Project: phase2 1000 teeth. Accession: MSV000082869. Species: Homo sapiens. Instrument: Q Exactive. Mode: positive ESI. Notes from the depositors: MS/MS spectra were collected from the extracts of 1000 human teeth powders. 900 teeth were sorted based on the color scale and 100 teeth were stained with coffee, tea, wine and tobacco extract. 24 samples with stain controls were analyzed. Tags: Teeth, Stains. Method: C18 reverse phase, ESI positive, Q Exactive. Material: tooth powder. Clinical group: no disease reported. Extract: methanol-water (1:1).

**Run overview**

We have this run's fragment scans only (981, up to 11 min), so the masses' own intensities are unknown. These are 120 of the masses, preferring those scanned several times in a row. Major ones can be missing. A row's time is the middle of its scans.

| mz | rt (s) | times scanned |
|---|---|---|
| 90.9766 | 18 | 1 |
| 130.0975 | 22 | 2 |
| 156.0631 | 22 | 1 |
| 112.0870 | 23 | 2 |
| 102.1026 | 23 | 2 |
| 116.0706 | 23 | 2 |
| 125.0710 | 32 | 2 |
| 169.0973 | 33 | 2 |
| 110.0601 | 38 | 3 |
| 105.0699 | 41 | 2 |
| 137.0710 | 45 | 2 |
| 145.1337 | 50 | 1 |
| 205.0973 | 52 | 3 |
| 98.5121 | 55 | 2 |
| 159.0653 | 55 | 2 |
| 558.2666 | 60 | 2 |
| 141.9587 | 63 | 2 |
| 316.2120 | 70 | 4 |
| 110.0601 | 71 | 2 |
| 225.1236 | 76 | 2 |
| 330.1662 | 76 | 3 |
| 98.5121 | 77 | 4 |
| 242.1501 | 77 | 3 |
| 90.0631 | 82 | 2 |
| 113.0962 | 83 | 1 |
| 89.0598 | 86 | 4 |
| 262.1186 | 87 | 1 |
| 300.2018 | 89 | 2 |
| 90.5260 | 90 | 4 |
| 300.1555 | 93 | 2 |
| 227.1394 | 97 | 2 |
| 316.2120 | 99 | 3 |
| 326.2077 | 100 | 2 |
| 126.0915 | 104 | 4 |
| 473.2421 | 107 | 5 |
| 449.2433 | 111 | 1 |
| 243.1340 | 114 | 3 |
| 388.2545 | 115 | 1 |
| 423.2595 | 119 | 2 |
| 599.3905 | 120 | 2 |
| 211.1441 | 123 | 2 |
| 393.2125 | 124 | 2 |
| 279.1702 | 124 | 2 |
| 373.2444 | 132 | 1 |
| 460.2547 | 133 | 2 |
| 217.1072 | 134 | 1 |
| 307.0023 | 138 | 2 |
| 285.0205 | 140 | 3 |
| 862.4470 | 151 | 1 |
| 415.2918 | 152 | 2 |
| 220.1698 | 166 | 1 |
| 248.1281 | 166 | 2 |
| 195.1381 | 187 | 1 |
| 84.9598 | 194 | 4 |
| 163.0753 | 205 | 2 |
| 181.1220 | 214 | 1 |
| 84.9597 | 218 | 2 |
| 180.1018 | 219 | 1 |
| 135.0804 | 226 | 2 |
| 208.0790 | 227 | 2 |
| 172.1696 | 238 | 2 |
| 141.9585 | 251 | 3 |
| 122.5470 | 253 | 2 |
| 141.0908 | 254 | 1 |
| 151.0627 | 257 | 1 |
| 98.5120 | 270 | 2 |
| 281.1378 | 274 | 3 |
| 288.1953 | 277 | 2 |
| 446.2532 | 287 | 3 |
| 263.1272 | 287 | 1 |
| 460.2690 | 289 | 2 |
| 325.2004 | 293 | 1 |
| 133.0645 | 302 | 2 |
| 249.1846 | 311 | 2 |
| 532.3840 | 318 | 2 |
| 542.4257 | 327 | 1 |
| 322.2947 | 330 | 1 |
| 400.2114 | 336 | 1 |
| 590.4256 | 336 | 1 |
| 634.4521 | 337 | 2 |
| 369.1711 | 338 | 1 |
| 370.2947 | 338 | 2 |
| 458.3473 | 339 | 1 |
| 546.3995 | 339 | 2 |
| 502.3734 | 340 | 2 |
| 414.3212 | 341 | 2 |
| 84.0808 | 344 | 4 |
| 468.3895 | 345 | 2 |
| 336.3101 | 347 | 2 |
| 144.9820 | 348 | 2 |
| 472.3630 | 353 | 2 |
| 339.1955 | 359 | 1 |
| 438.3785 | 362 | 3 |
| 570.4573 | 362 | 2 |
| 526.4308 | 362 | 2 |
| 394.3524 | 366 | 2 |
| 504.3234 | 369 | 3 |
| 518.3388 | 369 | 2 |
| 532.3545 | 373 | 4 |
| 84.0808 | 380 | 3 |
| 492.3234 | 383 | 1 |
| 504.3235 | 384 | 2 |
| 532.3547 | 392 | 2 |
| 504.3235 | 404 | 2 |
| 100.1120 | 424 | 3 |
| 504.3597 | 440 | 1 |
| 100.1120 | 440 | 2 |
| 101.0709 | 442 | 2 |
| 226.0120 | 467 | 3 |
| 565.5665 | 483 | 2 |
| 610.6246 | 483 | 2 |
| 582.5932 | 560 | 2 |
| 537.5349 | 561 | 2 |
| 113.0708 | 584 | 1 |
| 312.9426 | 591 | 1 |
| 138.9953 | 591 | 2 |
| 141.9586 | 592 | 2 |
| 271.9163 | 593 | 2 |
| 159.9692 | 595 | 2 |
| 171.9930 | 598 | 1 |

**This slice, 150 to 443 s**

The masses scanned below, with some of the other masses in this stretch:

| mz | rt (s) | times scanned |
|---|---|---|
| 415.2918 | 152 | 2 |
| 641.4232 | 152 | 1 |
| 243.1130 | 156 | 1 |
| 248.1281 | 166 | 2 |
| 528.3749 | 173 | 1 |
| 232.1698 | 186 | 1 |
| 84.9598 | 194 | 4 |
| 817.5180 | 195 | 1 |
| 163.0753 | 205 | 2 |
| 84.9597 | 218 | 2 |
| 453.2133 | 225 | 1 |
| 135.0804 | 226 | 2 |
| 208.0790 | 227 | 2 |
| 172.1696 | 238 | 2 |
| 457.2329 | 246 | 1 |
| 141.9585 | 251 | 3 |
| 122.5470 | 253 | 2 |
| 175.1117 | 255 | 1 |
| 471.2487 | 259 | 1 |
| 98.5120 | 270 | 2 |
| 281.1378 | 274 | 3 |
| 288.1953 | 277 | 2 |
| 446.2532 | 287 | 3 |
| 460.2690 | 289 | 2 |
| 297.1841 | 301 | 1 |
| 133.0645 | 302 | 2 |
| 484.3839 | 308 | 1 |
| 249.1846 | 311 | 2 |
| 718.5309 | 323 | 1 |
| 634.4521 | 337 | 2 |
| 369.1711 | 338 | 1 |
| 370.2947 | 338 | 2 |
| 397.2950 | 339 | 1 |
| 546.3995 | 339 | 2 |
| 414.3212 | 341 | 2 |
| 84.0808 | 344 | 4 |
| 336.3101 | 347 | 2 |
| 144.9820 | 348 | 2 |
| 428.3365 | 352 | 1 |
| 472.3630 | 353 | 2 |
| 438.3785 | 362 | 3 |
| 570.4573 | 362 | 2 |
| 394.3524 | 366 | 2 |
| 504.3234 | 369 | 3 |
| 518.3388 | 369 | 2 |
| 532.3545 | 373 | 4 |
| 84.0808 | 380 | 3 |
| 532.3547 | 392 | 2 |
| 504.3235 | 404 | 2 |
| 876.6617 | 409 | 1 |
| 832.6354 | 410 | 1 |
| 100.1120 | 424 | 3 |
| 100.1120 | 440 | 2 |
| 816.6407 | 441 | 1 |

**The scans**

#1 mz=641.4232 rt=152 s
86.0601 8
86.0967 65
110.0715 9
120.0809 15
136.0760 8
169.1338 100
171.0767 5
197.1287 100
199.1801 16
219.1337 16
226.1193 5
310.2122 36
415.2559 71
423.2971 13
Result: Ion C31H57N6O8+, likely [M+H]+ of C31H56N6O8; structure open. Likely class: Polypeptides.

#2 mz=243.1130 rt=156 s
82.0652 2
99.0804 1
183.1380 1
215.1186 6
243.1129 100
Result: Ion C14H15N2O2+, likely [M+H]+ of C14H14N2O2; structure open.
Candidates for C14H14N2O2 [M+H]+, with the chance of each: Cc1nc(-c2ccc3c(c2)CCO3)c(C=O)n1C (15%) | something else (85%)

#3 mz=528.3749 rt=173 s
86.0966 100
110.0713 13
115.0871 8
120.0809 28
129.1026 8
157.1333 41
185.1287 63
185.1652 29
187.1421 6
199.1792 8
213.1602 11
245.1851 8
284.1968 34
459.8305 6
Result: Fragments: 284.1968 C14H26N3O3+, 185.1287 C9H17N2O2+, 157.1333 C8H17N2O+, 86.0966 C5H12N+. Ion C26H50N5O6+, likely [M+H]+ of C26H49N5O6; structure open.

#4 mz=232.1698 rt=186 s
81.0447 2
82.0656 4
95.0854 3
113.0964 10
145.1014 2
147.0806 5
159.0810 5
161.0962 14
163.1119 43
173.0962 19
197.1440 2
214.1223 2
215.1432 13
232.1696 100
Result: Ion formula C15H22NO+; adduct and structure open.

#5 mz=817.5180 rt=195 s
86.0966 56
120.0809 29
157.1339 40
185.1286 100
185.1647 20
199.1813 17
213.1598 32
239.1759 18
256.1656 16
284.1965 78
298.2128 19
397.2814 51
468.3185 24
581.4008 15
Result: Fragments: 284.1965 C14H26N3O3+, 185.1286 C9H17N2O2+, 86.0966 C5H12N+. Ion C41H69N8O9+, likely [M+H]+ of C41H68N8O9; structure open. Likely class: Polypeptides.

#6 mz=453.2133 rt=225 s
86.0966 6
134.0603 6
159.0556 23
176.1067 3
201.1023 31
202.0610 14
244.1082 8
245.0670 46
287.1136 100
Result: Assigned product ions: 287.1136 C14H15N4O3+, 245.0670 C11H9N4O3+, 244.1082 C13H14N3O2+, 202.0610 C10H8N3O2+, 201.1023 C12H13N2O+, 159.0556 C9H7N2O+. Ion C24H29N4O5+, likely [M+H]+ of C24H28N4O5; structure open.

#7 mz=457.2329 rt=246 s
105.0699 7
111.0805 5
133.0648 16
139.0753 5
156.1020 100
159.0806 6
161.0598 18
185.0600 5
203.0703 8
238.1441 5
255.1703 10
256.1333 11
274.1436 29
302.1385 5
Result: Candidate ion formulas, none certain: C25H33N2O6+, score 0.60. Under C25H33N2O6+: peaks explained: 274.1436 C16H20NO3+, 156.1020 C8H14NO2+. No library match.

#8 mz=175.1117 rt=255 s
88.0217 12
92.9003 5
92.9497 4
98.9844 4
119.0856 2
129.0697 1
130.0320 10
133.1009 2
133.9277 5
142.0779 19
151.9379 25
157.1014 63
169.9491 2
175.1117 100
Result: Ion formula C12H15O+; adduct and structure open. Another ion of the same compound would help confirm this.

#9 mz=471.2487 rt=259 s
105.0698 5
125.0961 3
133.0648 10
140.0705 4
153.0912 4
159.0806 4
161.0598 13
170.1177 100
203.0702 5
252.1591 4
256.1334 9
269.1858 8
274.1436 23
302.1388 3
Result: Best ion formula, uncertain: C26H35N2O6+. Another ion of the same compound would help confirm this.

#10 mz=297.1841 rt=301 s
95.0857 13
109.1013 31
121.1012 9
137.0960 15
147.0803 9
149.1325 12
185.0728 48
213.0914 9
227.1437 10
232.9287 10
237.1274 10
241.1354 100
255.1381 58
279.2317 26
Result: Precursor loses C3H6 to 255.1381. Low-mass fragments fit 149.1325 C11H17+, 121.1012 C9H13+, 109.1013 C8H13+, 95.0857 C7H11+. No formula scored well. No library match.

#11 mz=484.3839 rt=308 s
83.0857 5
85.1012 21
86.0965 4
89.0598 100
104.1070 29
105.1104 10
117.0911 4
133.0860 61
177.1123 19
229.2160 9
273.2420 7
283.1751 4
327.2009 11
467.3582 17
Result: Fragment formulas: 467.3582 C24H51O8+, 327.2009 C14H31O8+, 177.1123 C8H17O4+, 133.0860 C6H13O3+, 89.0598 C4H9O2+, 85.1012 C6H13+. Ion formula C24H54NO8+; adduct and structure open. Likely class: Organooxygen compounds.

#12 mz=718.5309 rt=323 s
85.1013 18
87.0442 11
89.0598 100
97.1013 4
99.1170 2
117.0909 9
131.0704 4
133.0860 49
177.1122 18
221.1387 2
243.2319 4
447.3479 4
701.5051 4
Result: Fragment formulas: 177.1122 C8H17O4+, 133.0860 C6H13O3+, 89.0598 C4H9O2+, 85.1013 C6H13+. Ion C35H76NO13+, likely [M+NH4]+ of C35H72O13; structure open. Likely class: Organooxygen compounds.
Candidates for C35H72O13 [M+NH4]+, with the chance of each: CCCCCCCCCCCOCCOCCOCCOCCOCCOCCOCCOCCOCCOCCOCCOCCO (48%) | something else (52%)

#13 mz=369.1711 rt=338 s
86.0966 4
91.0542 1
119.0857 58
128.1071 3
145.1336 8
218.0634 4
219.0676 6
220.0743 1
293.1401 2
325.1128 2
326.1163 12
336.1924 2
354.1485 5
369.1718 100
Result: Ion C22H26NO2S+, likely [M+H]+ of C22H25NO2S; structure open. The selected precursor is its M+1 isotope peak.

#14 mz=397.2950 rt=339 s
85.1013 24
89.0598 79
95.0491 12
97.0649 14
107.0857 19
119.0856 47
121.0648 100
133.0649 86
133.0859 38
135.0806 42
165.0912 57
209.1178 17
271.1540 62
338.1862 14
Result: Ion C23H41O5+, likely [M+H]+ of C23H40O5; structure open. Likely class: Phenol ethers.
Candidates for C23H40O5 [M+H]+, with the chance of each: nonoxynol 4, CCCCCCCCCc1ccc(OCCOCCOCCOCCO)cc1 (43%) | 2-[2-[2-[2-(2-nonylphenoxy)ethoxy]ethoxy]ethoxy]ethanol, CCCCCCCCCc1ccccc1OCCOCCOCCOCCO (6%) | CCCCCCC(C)(C)c1ccc(OCCOCCOCCOCCO)cc1 (3%) | something else (48%)

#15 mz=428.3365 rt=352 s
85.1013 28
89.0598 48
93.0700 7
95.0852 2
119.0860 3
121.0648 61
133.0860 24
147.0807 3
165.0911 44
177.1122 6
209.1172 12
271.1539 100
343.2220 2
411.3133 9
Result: Ion C24H46NO5+, likely [M+NH4]+ of C24H42O5; structure open.

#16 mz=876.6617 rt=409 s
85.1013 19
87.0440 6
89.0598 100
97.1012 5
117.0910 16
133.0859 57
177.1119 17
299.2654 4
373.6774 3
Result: [M+NH4]+ of C44H90O15; a weak lead is CCCCCCCCCCCCCCCCOCCOCCOCCOCCOCCOCCOCCOCCOCCOCCOCCOCCOCCOCCO or something close to it. Likely class: Organooxygen compounds.
Candidates for C44H90O15 [M+NH4]+, with the chance of each: CCCCCCCCCCCCCCCCOCCOCCOCCOCCOCCOCCOCCOCCOCCOCCOCCOCCOCCOCCO (43%) | something else (57%)

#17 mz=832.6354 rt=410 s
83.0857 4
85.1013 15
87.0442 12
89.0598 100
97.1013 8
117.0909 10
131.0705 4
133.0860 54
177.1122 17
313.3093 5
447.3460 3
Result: Ion C42H90NO14+, likely [M+NH4]+ of C42H86O14; structure open. Likely class: Organooxygen compounds.

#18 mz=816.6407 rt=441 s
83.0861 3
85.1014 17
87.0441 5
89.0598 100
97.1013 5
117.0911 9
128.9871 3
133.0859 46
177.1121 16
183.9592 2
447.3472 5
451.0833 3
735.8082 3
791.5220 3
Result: Ion C42H90NO13+, likely [M+NH4]+ of C42H86O13; structure open. Likely class: Organooxygen compounds.

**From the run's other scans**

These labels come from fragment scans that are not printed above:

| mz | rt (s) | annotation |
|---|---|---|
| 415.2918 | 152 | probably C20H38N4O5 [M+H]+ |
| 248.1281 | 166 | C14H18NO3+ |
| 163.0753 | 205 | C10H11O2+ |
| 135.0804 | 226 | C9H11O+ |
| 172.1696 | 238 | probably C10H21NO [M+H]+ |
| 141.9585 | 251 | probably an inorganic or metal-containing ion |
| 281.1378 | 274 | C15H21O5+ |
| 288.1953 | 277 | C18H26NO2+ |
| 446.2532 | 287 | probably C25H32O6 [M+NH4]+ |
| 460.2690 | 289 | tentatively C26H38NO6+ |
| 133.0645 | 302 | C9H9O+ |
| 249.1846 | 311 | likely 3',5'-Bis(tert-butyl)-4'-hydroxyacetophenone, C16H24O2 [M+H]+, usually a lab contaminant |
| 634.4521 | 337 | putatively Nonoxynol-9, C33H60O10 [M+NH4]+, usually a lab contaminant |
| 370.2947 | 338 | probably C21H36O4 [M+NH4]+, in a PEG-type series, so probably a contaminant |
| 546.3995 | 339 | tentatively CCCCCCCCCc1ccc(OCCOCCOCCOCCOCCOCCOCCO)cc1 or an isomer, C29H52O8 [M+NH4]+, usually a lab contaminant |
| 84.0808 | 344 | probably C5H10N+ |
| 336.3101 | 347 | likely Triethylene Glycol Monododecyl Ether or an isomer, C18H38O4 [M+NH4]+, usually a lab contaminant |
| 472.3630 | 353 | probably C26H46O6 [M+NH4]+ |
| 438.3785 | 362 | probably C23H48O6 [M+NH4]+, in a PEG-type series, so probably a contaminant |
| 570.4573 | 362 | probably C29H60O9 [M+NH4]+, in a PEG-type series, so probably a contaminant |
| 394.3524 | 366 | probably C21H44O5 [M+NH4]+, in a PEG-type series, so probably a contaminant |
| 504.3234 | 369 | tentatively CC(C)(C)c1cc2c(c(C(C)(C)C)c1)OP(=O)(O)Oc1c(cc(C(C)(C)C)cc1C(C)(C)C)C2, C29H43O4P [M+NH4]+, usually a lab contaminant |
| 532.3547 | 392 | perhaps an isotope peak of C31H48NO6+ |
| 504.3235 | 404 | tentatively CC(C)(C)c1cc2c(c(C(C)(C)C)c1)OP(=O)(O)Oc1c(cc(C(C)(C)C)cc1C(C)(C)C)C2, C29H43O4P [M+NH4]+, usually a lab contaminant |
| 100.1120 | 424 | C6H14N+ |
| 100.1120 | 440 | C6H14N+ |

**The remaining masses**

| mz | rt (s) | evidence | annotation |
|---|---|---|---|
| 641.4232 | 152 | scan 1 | probably C31H56N6O8 [M+H]+ |
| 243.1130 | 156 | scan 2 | probably C14H14N2O2 [M+H]+ |
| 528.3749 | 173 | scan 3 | probably C26H49N5O6 [M+H]+ |
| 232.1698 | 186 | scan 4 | C15H22NO+ |
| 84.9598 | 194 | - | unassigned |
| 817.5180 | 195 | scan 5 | probably C41H68N8O9 [M+H]+ |
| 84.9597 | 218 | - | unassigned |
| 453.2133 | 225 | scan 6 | probably C24H28N4O5 [M+H]+ |
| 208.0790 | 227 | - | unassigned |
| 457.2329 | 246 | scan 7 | unassigned |
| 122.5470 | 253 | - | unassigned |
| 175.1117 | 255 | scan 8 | probably C12H15O+ |
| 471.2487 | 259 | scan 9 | tentatively C26H35N2O6+ |
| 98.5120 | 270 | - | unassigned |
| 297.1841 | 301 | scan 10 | unassigned |
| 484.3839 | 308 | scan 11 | C24H54NO8+ |
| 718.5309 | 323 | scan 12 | probably C35H72O13 [M+NH4]+, in a PEG-type series, so probably a contaminant |
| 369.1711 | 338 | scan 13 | perhaps an isotope peak of C22H26NO2S+ |
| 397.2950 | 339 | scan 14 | probably C23H40O5 [M+H]+ |
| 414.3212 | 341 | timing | probably [M+NH4]+ of the molecule that gives 397.2950 (C23H40O5) |
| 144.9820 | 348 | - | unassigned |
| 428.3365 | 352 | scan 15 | probably C24H42O5 [M+NH4]+ |
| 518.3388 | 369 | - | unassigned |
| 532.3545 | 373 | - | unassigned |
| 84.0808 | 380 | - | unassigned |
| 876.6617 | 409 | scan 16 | tentatively CCCCCCCCCCCCCCCCOCCOCCOCCOCCOCCOCCOCCOCCOCCOCCOCCOCCOCCOCCO or an isomer, C44H90O15 [M+NH4]+, usually a lab contaminant |
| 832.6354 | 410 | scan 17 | probably C42H86O14 [M+NH4]+, in a PEG-type series, so probably a contaminant |
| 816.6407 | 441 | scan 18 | probably C42H86O13 [M+NH4]+ |

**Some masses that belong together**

- At 339 s, 2 masses probably come from one molecule, C23H40O5: 397.2950 [M+H]+ and 414.3212 [M+NH4]+.